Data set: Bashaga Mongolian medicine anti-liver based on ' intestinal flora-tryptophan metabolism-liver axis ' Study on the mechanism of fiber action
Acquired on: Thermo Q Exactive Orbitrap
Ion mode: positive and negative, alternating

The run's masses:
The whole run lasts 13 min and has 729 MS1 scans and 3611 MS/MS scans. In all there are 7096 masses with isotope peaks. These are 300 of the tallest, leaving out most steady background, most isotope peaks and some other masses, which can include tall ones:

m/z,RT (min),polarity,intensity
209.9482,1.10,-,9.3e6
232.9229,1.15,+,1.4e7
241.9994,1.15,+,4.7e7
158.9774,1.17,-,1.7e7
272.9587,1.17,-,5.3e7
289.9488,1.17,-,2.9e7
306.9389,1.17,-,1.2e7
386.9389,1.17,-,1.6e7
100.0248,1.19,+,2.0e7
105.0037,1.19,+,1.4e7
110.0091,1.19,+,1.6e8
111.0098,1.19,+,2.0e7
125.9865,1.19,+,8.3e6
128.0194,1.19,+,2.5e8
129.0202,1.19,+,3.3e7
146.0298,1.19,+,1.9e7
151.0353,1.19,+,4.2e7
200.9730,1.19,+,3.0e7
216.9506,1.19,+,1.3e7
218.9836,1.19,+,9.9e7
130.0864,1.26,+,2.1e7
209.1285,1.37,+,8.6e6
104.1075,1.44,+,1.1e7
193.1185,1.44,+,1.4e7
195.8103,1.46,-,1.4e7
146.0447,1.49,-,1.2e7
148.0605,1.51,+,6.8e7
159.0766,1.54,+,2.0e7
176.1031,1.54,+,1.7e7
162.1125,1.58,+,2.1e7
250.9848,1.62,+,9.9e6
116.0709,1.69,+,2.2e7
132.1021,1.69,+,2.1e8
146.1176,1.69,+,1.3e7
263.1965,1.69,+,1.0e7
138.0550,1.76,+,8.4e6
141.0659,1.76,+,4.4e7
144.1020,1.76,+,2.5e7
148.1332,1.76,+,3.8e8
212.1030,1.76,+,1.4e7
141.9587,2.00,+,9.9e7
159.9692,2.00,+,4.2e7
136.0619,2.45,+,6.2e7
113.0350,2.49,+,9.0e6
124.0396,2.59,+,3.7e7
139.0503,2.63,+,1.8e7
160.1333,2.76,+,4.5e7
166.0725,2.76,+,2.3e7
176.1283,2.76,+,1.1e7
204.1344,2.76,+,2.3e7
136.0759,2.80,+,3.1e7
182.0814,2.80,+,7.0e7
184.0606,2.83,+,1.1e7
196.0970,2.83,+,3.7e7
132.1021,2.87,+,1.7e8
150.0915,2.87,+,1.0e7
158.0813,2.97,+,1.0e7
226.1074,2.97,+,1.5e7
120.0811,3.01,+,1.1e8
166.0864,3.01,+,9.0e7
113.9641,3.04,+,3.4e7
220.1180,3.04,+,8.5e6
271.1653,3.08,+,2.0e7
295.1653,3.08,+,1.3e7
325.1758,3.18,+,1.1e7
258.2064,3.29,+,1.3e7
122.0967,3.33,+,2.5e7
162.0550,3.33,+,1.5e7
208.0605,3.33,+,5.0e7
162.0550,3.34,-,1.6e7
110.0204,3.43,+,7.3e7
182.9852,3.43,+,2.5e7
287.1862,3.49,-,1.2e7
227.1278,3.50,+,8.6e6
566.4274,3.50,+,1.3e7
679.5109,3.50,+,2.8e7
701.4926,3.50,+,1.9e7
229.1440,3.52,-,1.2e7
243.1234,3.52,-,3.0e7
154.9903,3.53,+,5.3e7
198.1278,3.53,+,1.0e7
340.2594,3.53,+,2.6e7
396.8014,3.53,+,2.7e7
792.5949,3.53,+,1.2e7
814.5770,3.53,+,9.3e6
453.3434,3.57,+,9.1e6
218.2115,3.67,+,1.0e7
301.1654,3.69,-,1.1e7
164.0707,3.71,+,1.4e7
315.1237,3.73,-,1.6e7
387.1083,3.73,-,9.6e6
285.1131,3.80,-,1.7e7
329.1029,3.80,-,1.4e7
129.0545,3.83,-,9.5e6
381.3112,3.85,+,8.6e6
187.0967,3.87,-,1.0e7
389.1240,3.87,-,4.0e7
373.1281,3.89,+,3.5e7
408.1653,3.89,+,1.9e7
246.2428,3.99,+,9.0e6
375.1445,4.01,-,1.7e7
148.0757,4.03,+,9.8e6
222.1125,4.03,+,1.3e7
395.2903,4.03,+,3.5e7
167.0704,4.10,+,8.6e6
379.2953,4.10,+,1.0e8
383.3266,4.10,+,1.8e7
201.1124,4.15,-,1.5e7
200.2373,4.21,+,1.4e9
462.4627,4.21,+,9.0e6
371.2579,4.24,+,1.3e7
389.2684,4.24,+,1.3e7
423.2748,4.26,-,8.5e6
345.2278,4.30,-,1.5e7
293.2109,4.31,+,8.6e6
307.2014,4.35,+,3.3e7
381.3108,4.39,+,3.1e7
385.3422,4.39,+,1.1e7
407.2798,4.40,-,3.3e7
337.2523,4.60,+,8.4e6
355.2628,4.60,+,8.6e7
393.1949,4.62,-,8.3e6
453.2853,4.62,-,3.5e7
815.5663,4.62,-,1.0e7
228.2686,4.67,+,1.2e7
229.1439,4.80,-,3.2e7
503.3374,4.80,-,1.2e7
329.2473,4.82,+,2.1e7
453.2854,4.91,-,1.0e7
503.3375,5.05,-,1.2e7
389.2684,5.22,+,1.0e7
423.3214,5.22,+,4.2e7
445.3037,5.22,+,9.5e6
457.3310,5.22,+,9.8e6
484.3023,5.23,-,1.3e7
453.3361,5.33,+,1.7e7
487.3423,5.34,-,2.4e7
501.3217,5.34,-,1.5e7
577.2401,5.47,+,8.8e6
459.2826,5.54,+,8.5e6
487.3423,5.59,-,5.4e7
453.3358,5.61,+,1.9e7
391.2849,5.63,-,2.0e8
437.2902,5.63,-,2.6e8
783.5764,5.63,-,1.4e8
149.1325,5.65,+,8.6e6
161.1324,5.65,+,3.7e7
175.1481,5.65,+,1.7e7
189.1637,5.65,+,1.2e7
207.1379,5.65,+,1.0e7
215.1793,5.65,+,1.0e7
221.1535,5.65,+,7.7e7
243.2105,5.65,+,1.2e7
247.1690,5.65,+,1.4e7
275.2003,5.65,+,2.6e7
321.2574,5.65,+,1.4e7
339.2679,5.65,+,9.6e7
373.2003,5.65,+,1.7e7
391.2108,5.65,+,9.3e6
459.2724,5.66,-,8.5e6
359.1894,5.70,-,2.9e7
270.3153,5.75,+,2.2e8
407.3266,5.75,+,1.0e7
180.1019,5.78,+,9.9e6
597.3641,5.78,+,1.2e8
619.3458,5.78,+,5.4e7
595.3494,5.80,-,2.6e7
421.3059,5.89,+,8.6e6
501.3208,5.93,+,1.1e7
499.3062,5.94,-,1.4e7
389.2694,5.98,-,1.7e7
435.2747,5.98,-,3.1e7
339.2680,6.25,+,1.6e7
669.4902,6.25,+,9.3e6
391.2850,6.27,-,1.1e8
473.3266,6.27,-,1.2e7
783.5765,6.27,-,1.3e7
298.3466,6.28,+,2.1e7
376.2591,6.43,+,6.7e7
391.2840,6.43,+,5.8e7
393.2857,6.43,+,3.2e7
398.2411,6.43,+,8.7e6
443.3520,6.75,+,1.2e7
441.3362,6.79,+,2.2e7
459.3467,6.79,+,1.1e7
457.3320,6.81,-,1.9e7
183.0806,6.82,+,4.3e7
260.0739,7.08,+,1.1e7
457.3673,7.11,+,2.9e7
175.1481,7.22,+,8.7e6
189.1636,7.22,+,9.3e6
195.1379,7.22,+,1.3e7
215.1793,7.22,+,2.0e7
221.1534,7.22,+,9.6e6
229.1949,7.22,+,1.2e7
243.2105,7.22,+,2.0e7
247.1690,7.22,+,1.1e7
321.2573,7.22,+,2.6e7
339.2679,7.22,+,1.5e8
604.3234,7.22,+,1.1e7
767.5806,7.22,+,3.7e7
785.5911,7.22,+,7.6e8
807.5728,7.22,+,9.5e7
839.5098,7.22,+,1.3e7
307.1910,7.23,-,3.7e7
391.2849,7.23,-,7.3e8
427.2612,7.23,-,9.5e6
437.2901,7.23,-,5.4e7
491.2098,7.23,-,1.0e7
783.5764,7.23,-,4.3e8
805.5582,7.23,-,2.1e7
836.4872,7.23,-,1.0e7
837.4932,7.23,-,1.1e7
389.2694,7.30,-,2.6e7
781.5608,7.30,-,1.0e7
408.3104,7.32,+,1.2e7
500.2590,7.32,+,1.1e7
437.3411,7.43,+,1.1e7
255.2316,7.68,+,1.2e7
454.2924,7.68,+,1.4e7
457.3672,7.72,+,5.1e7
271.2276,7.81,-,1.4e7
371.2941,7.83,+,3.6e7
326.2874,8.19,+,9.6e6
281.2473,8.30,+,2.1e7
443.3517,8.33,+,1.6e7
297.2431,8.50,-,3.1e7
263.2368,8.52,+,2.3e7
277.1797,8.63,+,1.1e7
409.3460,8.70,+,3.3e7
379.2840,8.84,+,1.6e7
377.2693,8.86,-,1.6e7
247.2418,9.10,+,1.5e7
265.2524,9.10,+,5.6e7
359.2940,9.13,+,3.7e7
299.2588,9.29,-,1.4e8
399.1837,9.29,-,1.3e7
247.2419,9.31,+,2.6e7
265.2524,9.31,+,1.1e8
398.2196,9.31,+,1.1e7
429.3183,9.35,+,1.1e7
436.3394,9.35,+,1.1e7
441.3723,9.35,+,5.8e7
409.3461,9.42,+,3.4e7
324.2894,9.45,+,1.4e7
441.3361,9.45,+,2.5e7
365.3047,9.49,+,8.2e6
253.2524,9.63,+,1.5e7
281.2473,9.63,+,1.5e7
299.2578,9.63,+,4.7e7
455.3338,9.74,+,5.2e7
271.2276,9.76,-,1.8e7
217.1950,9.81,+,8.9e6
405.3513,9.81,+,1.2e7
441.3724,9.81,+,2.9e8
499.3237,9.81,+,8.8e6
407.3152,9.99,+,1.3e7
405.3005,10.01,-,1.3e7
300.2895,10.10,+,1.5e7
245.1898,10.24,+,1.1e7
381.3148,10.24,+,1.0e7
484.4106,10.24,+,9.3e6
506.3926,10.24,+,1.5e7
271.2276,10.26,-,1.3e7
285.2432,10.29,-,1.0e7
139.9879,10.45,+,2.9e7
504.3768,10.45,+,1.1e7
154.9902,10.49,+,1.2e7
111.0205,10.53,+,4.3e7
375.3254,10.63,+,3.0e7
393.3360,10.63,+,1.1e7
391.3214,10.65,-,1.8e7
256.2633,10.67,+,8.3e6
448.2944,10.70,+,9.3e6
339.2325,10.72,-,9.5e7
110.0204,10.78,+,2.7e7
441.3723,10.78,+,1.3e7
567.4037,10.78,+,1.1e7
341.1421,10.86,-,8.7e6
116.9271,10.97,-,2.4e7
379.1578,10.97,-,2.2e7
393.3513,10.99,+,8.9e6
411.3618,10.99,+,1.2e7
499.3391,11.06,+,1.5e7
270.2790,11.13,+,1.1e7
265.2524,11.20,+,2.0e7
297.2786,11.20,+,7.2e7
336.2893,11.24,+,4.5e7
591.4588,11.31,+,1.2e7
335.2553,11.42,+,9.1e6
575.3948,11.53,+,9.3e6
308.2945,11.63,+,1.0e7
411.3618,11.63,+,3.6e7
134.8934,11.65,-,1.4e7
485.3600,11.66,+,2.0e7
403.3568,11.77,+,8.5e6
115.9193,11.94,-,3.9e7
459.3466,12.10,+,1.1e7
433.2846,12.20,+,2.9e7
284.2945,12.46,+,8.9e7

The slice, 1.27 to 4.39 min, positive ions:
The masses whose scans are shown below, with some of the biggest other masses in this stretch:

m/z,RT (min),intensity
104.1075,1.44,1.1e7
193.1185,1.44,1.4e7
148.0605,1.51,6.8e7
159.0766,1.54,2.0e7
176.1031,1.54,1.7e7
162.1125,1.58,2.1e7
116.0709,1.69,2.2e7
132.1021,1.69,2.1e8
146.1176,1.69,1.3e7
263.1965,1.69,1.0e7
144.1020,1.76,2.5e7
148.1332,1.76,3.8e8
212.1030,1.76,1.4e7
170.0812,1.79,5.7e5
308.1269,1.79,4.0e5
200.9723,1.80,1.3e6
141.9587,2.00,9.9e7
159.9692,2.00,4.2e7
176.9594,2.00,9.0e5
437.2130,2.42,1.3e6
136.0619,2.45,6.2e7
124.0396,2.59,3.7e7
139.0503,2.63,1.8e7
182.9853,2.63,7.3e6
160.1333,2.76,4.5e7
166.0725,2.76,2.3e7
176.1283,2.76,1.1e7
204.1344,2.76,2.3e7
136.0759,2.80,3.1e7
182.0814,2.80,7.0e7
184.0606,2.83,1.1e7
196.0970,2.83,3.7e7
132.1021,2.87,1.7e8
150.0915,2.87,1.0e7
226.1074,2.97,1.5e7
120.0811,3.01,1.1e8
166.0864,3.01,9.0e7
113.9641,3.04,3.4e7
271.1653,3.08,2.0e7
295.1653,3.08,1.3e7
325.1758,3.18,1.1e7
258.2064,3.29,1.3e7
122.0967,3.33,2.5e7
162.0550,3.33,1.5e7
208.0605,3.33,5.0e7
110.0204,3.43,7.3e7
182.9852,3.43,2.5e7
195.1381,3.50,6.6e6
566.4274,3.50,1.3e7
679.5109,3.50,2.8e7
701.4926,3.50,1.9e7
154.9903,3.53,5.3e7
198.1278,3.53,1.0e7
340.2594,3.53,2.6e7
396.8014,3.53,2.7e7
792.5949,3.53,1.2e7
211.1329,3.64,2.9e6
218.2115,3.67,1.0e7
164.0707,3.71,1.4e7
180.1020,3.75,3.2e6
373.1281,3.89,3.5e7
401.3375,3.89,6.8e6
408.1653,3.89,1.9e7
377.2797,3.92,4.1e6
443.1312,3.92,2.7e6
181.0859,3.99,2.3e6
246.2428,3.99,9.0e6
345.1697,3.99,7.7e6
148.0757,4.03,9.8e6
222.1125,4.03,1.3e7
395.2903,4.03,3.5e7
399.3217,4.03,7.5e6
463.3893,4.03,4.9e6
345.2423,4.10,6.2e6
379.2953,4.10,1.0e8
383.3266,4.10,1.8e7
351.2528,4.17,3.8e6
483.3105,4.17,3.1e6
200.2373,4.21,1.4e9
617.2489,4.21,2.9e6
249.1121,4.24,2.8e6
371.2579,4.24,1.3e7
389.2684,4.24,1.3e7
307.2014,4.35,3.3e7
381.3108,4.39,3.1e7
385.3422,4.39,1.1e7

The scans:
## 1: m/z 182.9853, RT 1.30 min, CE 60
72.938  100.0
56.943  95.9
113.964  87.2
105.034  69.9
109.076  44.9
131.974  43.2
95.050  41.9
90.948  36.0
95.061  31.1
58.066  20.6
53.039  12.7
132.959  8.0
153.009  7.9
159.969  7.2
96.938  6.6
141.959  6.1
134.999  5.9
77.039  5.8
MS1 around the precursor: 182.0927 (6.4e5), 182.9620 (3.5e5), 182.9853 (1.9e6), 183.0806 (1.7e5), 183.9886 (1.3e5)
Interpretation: Reads as inorganic or metal-containing ion. Estimated probability 0.80.

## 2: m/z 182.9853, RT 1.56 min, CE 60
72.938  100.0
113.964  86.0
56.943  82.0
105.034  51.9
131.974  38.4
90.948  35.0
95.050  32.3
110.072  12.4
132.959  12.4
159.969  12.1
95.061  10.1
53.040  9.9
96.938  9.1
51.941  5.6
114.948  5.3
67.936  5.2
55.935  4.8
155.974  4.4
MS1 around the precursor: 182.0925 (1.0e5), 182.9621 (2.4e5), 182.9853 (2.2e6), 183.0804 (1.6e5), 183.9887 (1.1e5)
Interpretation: Reads as inorganic or metal-containing ion. Estimated probability 0.80.

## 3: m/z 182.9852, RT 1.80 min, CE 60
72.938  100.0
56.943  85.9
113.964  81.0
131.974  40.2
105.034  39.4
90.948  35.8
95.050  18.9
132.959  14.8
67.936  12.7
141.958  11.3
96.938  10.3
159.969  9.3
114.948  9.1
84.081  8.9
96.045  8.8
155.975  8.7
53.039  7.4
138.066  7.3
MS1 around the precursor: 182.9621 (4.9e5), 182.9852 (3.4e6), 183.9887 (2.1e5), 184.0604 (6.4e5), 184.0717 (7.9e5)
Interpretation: Reads as inorganic or metal-containing ion. Estimated probability 0.80.

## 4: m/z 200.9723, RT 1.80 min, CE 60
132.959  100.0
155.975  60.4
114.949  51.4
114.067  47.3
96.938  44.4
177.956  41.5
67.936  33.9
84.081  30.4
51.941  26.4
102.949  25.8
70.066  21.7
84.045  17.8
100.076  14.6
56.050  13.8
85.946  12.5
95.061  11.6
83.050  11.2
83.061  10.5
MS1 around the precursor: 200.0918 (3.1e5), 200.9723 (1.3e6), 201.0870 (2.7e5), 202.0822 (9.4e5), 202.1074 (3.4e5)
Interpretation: Reads as inorganic or metal-containing ion. Estimated probability 0.80.

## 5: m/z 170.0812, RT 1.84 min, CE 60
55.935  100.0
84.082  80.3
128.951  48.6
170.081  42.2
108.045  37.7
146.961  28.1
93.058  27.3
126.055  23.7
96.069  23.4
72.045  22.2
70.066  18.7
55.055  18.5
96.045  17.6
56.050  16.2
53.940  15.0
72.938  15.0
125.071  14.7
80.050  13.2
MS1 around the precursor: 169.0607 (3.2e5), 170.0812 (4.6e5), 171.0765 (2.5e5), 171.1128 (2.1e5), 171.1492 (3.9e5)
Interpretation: Ion formula probably C8H12NO3+. Estimated probability 0.54.
Assigned peaks:
170.081 precursor
126.055 C6H8NO2+
108.045 C6H6NO+
96.045 C5H6NO+
93.058 C6H7N+•
84.082 C5H10N+
80.050 C5H6N+
72.045 C3H6NO+
70.066 C4H8N+
56.050 C3H6N+
55.055 C4H7+

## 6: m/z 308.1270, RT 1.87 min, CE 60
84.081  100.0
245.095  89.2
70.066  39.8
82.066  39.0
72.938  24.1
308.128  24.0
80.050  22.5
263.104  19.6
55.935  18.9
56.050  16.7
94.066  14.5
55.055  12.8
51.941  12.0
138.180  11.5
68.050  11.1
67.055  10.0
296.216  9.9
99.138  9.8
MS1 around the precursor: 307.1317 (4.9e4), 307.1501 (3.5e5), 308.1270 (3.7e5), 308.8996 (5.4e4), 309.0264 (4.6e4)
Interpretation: Fragments with one fitting formula: 94.066 C6H8N+, 84.081 C5H10N+, 82.066 C5H8N+, 80.050 C5H6N+, 68.050 C4H6N+, 67.055 C5H7+. Possible markers: 84.081 (lysine or pipecolate immonium).

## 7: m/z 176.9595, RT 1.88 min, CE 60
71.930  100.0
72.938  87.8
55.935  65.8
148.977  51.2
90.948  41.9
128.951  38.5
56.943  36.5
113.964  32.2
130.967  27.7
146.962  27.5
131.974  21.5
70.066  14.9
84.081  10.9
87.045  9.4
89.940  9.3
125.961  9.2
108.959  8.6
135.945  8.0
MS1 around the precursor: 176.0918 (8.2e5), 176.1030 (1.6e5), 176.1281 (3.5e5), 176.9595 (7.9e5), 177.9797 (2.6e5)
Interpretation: Reads as inorganic or metal-containing ion. Estimated probability 0.80.

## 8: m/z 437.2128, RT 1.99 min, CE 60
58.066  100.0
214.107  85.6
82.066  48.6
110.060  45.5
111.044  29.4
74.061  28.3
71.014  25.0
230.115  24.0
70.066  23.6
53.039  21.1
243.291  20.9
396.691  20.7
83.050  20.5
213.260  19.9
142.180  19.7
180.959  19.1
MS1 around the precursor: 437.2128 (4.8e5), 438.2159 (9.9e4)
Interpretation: Fragments with one fitting formula: 111.044 C6H7O2+, 110.060 C6H8NO+, 82.066 C5H8N+, 70.066 C4H8N+. Possible markers: 70.066 (proline immonium).

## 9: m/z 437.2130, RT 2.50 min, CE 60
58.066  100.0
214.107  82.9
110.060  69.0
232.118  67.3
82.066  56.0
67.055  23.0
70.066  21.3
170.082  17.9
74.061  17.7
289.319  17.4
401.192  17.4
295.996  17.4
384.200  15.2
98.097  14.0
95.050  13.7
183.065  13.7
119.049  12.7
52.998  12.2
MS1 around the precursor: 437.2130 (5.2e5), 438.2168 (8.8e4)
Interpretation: Fragments with one fitting formula: 170.082 C8H12NO3+, 119.049 C8H7O+, 110.060 C6H8NO+, 95.050 C6H7O+, 82.066 C5H8N+, 70.066 C4H8N+, 67.055 C5H7+. Possible markers: 70.066 (proline immonium).

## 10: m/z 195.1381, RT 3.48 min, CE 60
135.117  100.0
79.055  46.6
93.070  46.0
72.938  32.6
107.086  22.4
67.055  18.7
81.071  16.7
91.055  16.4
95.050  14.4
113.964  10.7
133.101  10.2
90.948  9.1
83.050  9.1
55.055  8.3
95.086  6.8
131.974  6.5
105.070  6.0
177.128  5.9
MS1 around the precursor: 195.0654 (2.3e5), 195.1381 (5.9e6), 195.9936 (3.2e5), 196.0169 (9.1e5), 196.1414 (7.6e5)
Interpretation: The ion is C12H19O2+. Estimated probability 1.00.
Assigned peaks:
177.128 C12H17O+
135.117 C10H15+
133.101 C10H13+
107.086 C8H11+
105.070 C8H9+
95.086 C7H11+
95.050 C6H7O+
93.070 C7H9+
91.055 C7H7+
83.050 C5H7O+
81.071 C6H9+
79.055 C6H7+
67.055 C5H7+
55.055 C4H7+

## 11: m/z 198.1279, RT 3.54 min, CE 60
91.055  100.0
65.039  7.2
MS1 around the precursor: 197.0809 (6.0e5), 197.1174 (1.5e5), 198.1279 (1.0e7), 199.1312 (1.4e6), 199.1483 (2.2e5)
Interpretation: The ion is C14H16N+. Estimated probability 1.00.
Assigned peaks:
91.055 C7H7+
65.039 C5H5+

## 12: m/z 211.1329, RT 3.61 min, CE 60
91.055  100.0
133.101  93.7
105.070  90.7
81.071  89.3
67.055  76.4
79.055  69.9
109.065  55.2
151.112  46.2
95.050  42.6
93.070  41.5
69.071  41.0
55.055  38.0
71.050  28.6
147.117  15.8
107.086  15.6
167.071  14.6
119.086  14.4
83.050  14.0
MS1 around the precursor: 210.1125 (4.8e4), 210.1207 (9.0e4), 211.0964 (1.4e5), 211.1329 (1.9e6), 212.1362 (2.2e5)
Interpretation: C12H18O3, seen as [M+H]+. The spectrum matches Jasmonic acid, CCC=CCC1C(=O)CCC1CC(=O)O (MSI level 2). Belongs to Lipids and lipid-like molecules > Fatty Acyls.
Assigned peaks:
151.112 C10H15O+ from *C1CCC(=O)C1CC=CCC
147.117 C11H15+
133.101 C10H13+
119.086 C9H11+
109.065 C7H9O+
107.086 C8H11+
105.070 C8H9+
95.050 C6H7O+
93.070 C7H9+
91.055 C7H7+
83.050 C5H7O+
81.071 C6H9+
79.055 C6H7+
71.050 C4H7O+
69.071 C5H9+ from *CC=CCC
67.055 C5H7+
55.055 C4H7+ from *C=CCC

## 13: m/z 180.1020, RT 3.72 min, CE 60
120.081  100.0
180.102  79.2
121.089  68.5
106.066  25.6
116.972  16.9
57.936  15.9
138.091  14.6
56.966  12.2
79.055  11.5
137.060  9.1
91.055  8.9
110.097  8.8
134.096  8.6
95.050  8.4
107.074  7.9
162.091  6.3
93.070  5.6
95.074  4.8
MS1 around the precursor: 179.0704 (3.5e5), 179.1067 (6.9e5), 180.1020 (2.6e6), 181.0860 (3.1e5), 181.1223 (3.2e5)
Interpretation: The ion is C10H14NO2+. May be an in-source fragment. Estimated probability 0.98.
Assigned peaks:
180.102 precursor
162.091 C10H12NO+
138.091 C8H12NO+
137.060 C8H9O2+
134.096 C9H12N+
121.089 C8H11N+•
120.081 C8H10N+
110.097 C7H12N+
106.066 C7H8N+
95.050 C6H7O+
93.070 C7H9+
91.055 C7H7+
79.055 C6H7+

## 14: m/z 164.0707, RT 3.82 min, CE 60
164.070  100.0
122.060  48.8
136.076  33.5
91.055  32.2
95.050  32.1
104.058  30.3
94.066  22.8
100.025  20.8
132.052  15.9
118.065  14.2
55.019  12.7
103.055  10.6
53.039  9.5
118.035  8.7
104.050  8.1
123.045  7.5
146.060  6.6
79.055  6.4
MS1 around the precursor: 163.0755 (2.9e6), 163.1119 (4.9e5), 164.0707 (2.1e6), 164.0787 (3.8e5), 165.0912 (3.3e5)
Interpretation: The ion is C9H10NO2+. Estimated probability 0.99.
Assigned peaks:
164.070 precursor
146.060 C9H8NO+
136.076 C8H10NO+
123.045 C7H7O2+
122.060 C7H8NO+
118.065 C8H8N+
104.050 C7H6N+
103.055 C8H7+
95.050 C6H7O+
94.066 C6H8N+
91.055 C7H7+
79.055 C6H7+
55.019 C3H3O+
53.039 C4H5+

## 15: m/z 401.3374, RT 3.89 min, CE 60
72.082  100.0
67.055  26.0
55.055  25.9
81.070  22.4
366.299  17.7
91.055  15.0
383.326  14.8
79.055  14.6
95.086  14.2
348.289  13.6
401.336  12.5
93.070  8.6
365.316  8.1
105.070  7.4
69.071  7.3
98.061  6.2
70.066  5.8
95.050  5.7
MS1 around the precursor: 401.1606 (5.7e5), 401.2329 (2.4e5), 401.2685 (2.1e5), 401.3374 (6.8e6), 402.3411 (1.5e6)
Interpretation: C22H45N2O4+; most likely C22H44N2O4 as [M+H]+. No structure assigned. Estimated probability 0.90.
Assigned peaks:
401.336 precursor
105.070 C8H9+
98.061 C5H8NO+
95.086 C7H11+
95.050 C6H7O+
93.070 C7H9+
91.055 C7H7+
81.070 C6H9+
79.055 C6H7+
72.082 C4H10N+
70.066 C4H8N+
69.071 C5H9+
67.055 C5H7+
55.055 C4H7+

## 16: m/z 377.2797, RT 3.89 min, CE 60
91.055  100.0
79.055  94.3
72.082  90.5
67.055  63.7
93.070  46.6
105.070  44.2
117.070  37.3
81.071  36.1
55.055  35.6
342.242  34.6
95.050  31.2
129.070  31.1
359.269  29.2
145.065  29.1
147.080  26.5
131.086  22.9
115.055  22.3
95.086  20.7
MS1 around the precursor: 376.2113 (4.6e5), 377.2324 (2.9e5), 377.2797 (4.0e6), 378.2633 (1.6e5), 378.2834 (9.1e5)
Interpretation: Ion formula probably C22H37N2O3+. Estimated probability 0.65.
Assigned peaks:
147.080 C10H11O+
145.065 C10H9O+
131.086 C10H11+
129.070 C10H9+
117.070 C9H9+
115.055 C9H7+
105.070 C8H9+
95.086 C7H11+
95.050 C6H7O+
93.070 C7H9+
91.055 C7H7+
81.071 C6H9+
79.055 C6H7+
72.082 C4H10N+
67.055 C5H7+
55.055 C4H7+

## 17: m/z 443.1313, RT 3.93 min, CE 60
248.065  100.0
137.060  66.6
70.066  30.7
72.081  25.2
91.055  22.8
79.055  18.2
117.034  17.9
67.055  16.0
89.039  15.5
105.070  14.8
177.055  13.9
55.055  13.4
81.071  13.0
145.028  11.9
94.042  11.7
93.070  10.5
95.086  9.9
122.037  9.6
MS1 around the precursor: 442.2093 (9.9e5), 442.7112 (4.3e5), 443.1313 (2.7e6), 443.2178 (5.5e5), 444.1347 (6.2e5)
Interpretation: Fragments with one fitting formula: 105.070 C8H9+, 95.086 C7H11+, 93.070 C7H9+, 91.055 C7H7+, 89.039 C7H5+, 81.071 C6H9+, 79.055 C6H7+, 72.081 C4H10N+, 70.066 C4H8N+. Possible markers: 91.055 (benzyl or tropylium), 70.066 (proline immonium).

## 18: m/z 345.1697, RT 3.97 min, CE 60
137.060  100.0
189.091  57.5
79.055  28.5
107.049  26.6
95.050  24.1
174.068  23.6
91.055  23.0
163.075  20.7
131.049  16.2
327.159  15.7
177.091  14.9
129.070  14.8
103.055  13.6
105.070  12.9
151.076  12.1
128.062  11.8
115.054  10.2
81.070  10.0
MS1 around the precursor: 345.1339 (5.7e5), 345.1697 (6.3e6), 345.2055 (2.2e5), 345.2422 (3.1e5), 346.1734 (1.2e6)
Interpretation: The ion is C20H25O5+. Estimated probability 0.99.
Assigned peaks:
189.091 C12H13O2+
177.091 C11H13O2+
174.068 C11H10O2+•
163.075 C10H11O2+
151.076 C9H11O2+
137.060 C8H9O2+
131.049 C9H7O+
129.070 C10H9+
128.062 C10H8+•
115.054 C9H7+
107.049 C7H7O+
105.070 C8H9+
103.055 C8H7+
95.050 C6H7O+
91.055 C7H7+
81.070 C6H9+
79.055 C6H7+

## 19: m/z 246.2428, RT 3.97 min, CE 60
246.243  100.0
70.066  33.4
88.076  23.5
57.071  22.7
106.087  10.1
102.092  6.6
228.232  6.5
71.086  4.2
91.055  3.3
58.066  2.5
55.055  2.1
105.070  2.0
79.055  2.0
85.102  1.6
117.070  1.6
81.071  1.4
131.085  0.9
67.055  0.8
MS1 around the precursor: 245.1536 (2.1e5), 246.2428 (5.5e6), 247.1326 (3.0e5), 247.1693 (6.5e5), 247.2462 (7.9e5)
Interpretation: The ion is C14H32NO2+. Estimated probability 1.00.
Assigned peaks:
246.243 precursor
85.102 C6H13+
81.071 C6H9+
79.055 C6H7+
71.086 C5H11+
57.071 C4H9+
55.055 C4H7+

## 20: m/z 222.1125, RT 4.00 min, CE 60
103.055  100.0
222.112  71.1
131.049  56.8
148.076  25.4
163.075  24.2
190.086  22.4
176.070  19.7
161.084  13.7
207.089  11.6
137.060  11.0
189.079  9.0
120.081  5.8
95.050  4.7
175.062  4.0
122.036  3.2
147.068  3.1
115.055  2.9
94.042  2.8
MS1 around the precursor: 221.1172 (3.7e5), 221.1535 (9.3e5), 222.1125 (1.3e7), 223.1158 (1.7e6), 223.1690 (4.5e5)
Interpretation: The ion is C12H16NO3+. Estimated probability 0.99.
Candidates for C12H15NO3 [M+H]+, with the chance of each:
N-[3-(4-hydroxy-3-methoxyphenyl)prop-2-enyl]acetamide, COc1cc(C=CCNC(C)=O)ccc1O 0.28
not listed 0.72
Assigned peaks:
222.112 precursor
190.086 C11H12NO2+
176.070 C10H10NO2+
163.075 C10H11O2+
161.084 C10H11NO+•
148.076 C9H10NO+
137.060 C8H9O2+
131.049 C9H7O+
120.081 C8H10N+
103.055 C8H7+
95.050 C6H7O+

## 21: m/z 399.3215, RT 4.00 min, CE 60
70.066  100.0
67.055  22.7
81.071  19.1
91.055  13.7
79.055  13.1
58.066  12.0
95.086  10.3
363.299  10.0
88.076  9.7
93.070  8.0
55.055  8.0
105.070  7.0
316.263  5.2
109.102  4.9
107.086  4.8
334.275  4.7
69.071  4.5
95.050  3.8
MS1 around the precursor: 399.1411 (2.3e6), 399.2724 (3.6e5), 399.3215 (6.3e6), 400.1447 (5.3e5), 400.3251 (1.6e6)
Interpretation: C22H43N2O4+; most likely C22H42N2O4 as [M+H]+. No structure assigned. Estimated probability 0.90.
Assigned peaks:
334.275 C21H36NO2+
109.102 C8H13+
107.086 C8H11+
105.070 C8H9+
95.086 C7H11+
93.070 C7H9+
91.055 C7H7+
88.076 C4H10NO+
81.071 C6H9+
79.055 C6H7+
70.066 C4H8N+
69.071 C5H9+
67.055 C5H7+
58.066 C3H8N+
55.055 C4H7+

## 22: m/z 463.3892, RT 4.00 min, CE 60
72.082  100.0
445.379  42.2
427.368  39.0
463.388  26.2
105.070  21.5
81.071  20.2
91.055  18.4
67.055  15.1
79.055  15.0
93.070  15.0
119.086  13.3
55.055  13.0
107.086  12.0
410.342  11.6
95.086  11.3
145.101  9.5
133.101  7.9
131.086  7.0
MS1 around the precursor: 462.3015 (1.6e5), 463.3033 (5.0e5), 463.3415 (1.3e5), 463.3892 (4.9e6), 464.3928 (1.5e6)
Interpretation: C28H51N2O3+; most likely C28H50N2O3 as [M+H]+. No structure assigned. Estimated probability 0.96.
Candidates for C28H50N2O3 [M+H]+, with the chance of each:
CC(CCC(=O)NCCCCN)C1CCC2C3CC(O)C4CC(O)CCC4(C)C3CCC12C (in silico) 0.18
CCC1C(O)C2C3CCC(C(C)CCC(=O)NCCN)C3(C)CCC2C2(C)CCC(O)CC12 0.06
not listed 0.76
Assigned peaks:
463.388 precursor
145.101 C11H13+
133.101 C10H13+
131.086 C10H11+
119.086 C9H11+
107.086 C8H11+
105.070 C8H9+
95.086 C7H11+
93.070 C7H9+
91.055 C7H7+
81.071 C6H9+
79.055 C6H7+
72.082 C4H10N+
67.055 C5H7+
55.055 C4H7+

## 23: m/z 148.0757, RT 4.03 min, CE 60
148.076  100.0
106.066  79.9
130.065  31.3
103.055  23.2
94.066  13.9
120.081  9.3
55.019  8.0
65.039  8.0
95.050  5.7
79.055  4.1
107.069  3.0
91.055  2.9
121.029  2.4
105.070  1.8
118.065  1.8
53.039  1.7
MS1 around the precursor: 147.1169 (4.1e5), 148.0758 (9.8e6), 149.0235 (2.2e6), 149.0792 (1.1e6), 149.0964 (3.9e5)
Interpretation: Comes out with scan 20, whose fragments include this mass, so it may be a piece broken off in the ion source. From this scan alone: The ion is C9H10NO+. Estimated probability 1.00. Likely class: Quinolines and derivatives. May be an in-source fragment.
Assigned peaks:
148.076 precursor
130.065 C9H8N+
120.081 C8H10N+
106.066 C7H8N+
103.055 C8H7+
95.050 C6H7O+
94.066 C6H8N+
79.055 C6H7+
65.039 C5H5+
55.019 C3H3O+

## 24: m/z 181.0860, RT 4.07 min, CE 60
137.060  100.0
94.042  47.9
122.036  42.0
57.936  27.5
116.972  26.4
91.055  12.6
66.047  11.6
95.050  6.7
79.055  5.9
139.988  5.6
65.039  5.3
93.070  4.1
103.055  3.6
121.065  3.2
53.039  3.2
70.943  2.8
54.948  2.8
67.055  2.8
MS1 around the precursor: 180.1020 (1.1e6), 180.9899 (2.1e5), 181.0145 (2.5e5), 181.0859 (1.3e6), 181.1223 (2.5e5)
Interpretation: [M+H]+ of C10H12O3; best candidate, uncertain: COc1cc(CCC=O)ccc1O. Estimated probability 0.65. Likely class: Phenols.
Candidates for C10H12O3 [M+H]+, with the chance of each:
COc1cc(CCC=O)ccc1O 0.65
2-methoxy-4-[(oxiran-2-yl)methyl]phenol, COc1cc(CC2CO2)ccc1O 0.04
not listed 0.31
Assigned peaks:
137.060 C8H9O2+
122.036 C7H6O2+•
95.050 C6H7O+
94.042 C6H6O+•
93.070 C7H9+
91.055 C7H7+
79.055 C6H7+
65.039 C5H5+

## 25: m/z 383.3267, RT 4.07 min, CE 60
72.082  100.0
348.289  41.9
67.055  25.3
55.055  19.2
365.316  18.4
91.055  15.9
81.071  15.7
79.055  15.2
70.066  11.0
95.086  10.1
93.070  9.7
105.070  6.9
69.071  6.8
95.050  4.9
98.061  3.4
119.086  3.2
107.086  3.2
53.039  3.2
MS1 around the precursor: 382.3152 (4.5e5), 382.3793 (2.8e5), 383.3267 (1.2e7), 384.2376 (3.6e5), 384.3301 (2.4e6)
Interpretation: C22H43N2O3+; most likely C22H42N2O3 as [M+H]+. No structure assigned. Estimated probability 0.97.
Assigned peaks:
105.070 C8H9+
95.086 C7H11+
95.050 C6H7O+
93.070 C7H9+
91.055 C7H7+
81.071 C6H9+
79.055 C6H7+
72.082 C4H10N+
70.066 C4H8N+
69.071 C5H9+
67.055 C5H7+
55.055 C4H7+

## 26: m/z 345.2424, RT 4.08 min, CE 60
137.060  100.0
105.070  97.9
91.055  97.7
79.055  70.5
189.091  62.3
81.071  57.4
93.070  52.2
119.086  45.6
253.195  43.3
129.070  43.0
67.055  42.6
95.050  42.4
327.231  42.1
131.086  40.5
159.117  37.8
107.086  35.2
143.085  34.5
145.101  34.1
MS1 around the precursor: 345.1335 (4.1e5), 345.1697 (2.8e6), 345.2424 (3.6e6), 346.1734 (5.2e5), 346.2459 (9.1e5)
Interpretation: The ion is C22H33O3+. Estimated probability 0.99.
Assigned peaks:
189.091 C12H13O2+
159.117 C12H15+
145.101 C11H13+
143.085 C11H11+
137.060 C8H9O2+
131.086 C10H11+
129.070 C10H9+
119.086 C9H11+
107.086 C8H11+
105.070 C8H9+
95.050 C6H7O+
93.070 C7H9+
91.055 C7H7+
81.071 C6H9+
79.055 C6H7+
67.055 C5H7+

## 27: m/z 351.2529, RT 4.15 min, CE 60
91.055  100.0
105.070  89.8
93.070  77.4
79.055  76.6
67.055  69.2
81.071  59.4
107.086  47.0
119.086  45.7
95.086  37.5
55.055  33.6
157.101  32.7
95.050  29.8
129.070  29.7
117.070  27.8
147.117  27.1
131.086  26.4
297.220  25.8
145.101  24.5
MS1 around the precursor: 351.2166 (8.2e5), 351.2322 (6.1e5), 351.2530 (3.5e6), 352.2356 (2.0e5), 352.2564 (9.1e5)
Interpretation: C21H35O4+; most likely C21H34O4 as [M+H]+. No structure assigned. Estimated probability 0.95.
Candidates for C21H34O4 [M+H]+, with the chance of each:
Tetrahydrocorticosterone, CC12CC(O)C3C(CCC4CC(O)CCC43C)C1CCC2C(=O)CO 0.24
not listed 0.76
Assigned peaks:
157.101 C12H13+
147.117 C11H15+
145.101 C11H13+
131.086 C10H11+
129.070 C10H9+
119.086 C9H11+
117.070 C9H9+
107.086 C8H11+
105.070 C8H9+
95.086 C7H11+
95.050 C6H7O+
93.070 C7H9+
91.055 C7H7+
81.071 C6H9+
79.055 C6H7+
67.055 C5H7+
55.055 C4H7+

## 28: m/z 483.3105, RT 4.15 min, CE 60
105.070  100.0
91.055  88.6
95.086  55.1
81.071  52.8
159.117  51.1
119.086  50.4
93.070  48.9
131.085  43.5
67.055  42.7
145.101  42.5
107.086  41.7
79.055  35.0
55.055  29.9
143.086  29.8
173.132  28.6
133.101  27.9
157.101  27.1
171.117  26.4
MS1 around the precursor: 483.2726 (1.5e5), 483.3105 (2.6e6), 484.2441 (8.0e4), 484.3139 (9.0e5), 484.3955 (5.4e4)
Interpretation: The ion is C30H43O5+. Estimated probability 0.99.
Assigned peaks:
171.117 C13H15+
159.117 C12H15+
145.101 C11H13+
143.086 C11H11+
133.101 C10H13+
131.085 C10H11+
119.086 C9H11+
107.086 C8H11+
105.070 C8H9+
95.086 C7H11+
93.070 C7H9+
91.055 C7H7+
81.071 C6H9+
79.055 C6H7+
67.055 C5H7+
55.055 C4H7+

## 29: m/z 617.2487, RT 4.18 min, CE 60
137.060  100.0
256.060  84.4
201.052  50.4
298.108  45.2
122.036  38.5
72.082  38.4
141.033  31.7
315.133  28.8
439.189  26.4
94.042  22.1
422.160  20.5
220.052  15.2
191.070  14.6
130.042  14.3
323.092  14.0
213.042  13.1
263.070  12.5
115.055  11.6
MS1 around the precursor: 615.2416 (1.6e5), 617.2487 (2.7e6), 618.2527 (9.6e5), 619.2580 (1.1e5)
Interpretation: Ion C27H34FN8O8+; neutral C27H33FN8O8, RDBE 15; structure open.
Assigned peaks:
323.092 C12H12FN6O4+
298.108 C10H13FN7O3+
256.060 C7H7FN7O3+
137.060 C8H9O2+
130.042 C4H5FN3O+
115.055 C9H7+
72.082 C4H10N+

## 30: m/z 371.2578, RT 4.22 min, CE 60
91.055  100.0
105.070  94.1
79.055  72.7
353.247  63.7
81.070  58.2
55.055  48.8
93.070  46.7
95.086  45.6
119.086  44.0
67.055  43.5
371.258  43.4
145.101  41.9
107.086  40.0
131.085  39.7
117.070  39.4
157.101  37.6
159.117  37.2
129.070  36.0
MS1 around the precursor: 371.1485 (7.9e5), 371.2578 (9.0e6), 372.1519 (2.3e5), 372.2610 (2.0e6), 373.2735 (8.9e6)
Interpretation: The ion is C24H35O3+. Estimated probability 0.99.
Assigned peaks:
371.258 precursor
159.117 C12H15+
157.101 C12H13+
145.101 C11H13+
131.085 C10H11+
129.070 C10H9+
119.086 C9H11+
117.070 C9H9+
107.086 C8H11+
105.070 C8H9+
95.086 C7H11+
93.070 C7H9+
91.055 C7H7+
81.070 C6H9+
79.055 C6H7+
67.055 C5H7+
55.055 C4H7+

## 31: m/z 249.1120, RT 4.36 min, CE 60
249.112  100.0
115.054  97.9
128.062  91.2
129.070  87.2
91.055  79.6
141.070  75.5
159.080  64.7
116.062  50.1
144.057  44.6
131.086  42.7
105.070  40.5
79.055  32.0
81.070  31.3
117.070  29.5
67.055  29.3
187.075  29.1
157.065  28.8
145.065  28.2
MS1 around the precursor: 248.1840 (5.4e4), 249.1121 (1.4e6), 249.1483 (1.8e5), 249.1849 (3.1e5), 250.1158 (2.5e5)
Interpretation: The ion is C14H17O4+. Estimated probability 1.00.
Assigned peaks:
249.112 precursor
187.075 C12H11O2+
159.080 C11H11O+
157.065 C11H9O+
145.065 C10H9O+
144.057 C10H8O+•
141.070 C11H9+
131.086 C10H11+
129.070 C10H9+
128.062 C10H8+•
117.070 C9H9+
116.062 C9H8+•
115.054 C9H7+
105.070 C8H9+
91.055 C7H7+
81.070 C6H9+
79.055 C6H7+
67.055 C5H7+

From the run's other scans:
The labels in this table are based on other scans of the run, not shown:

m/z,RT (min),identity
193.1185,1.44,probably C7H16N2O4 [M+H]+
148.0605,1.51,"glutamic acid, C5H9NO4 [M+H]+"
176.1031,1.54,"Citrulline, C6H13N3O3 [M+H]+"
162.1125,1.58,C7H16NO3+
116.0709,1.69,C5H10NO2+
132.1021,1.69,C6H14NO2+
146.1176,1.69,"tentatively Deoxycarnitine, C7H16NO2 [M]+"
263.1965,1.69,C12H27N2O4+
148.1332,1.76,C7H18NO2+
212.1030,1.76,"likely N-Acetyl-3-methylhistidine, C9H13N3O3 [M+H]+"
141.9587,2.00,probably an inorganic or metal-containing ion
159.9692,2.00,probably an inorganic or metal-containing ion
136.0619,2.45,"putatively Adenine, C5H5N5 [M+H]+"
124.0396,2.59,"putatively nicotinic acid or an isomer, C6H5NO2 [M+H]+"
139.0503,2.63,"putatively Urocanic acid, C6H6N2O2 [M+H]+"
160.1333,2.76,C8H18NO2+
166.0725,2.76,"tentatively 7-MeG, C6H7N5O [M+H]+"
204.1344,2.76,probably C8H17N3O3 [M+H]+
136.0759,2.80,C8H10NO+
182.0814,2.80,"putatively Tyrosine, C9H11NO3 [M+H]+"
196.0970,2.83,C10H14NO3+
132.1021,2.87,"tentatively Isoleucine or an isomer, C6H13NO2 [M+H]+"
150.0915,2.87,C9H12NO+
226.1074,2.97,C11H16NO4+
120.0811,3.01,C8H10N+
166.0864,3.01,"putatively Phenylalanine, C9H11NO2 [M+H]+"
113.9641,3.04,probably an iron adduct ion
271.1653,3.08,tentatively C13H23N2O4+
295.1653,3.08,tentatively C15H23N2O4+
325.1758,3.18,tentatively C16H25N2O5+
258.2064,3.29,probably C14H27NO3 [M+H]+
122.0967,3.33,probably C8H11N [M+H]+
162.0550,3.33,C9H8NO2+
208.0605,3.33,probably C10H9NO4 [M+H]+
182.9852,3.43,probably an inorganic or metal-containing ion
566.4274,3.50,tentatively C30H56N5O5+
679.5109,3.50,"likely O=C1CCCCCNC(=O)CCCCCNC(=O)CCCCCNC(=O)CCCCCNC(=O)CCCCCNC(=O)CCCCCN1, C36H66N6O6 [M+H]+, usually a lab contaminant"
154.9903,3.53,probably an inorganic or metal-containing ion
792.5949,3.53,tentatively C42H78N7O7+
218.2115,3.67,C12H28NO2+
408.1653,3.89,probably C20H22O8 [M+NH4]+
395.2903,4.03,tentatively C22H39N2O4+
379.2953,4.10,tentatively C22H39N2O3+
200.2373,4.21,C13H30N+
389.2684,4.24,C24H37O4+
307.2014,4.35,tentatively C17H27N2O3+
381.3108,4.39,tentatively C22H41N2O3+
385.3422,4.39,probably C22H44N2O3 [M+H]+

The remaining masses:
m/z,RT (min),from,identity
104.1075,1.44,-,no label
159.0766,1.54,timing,probably [M+H-NH3]+ of the molecule that gives 176.1031 (Citrulline)
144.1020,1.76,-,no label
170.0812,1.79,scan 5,tentatively C8H12NO3+
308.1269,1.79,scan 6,no label
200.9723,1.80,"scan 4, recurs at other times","probably an inorganic or metal-containing ion (perhaps background, or a peak's tail)"
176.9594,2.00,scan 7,probably an inorganic or metal-containing ion
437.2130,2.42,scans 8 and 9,no label
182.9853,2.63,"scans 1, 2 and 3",probably an inorganic or metal-containing ion
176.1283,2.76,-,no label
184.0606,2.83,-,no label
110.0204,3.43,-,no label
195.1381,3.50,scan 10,C12H19O2+
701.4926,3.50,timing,"probably [M+Na]+ of the molecule that gives 679.5109 (C36H66N6O6), usually a lab contaminant"
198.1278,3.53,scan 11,C14H16N+
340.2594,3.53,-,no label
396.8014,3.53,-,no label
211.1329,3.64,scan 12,"putatively Jasmonic acid, C12H18O3 [M+H]+"
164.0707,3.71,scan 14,C9H10NO2+
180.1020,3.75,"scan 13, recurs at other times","C10H14NO2+ (perhaps background, or a peak's tail)"
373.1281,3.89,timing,probably [M+H-H2O]+ of the molecule that gives 408.1653 (C20H22O8)
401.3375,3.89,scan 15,probably C22H44N2O4 [M+H]+
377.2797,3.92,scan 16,tentatively C22H37N2O3+
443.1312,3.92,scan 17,no label
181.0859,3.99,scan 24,"tentatively COc1cc(CCC=O)ccc1O, C10H12O3 [M+H]+"
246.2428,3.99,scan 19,C14H32NO2+
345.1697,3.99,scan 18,C20H25O5+
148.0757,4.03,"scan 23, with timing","C9H10NO+, probably an in-source fragment of the molecule that gives 222.1125 (C12H16NO3+)"
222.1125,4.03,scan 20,C12H16NO3+
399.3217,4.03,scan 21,probably C22H42N2O4 [M+H]+
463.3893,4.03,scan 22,probably C28H50N2O3 [M+H]+
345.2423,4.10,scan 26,C22H33O3+
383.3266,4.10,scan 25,probably C22H42N2O3 [M+H]+
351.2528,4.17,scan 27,probably C21H34O4 [M+H]+
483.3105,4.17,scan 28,C30H43O5+
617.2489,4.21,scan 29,C27H34FN8O8+
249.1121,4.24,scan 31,C14H17O4+
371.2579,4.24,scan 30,C24H35O3+

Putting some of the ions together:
- At 1.54 min, 2 masses probably come from one molecule, Citrulline (C6H13N3O3): 176.1031 [M+H]+ and 159.0766 [M+H-NH3]+.
- At 3.50 min, 2 masses probably come from one molecule, likely O=C1CCCCCNC(=O)CCCCCNC(=O)CCCCCNC(=O)CCCCCNC(=O)CCCCCNC(=O)CCCCCN1 (C36H66N6O6), usually a lab contaminant: 679.5109 [M+H]+ and 701.4926 [M+Na]+.
- At 3.89 min, 2 masses probably come from one molecule, C20H22O8: 408.1653 [M+NH4]+ and 373.1281 [M+H-H2O]+.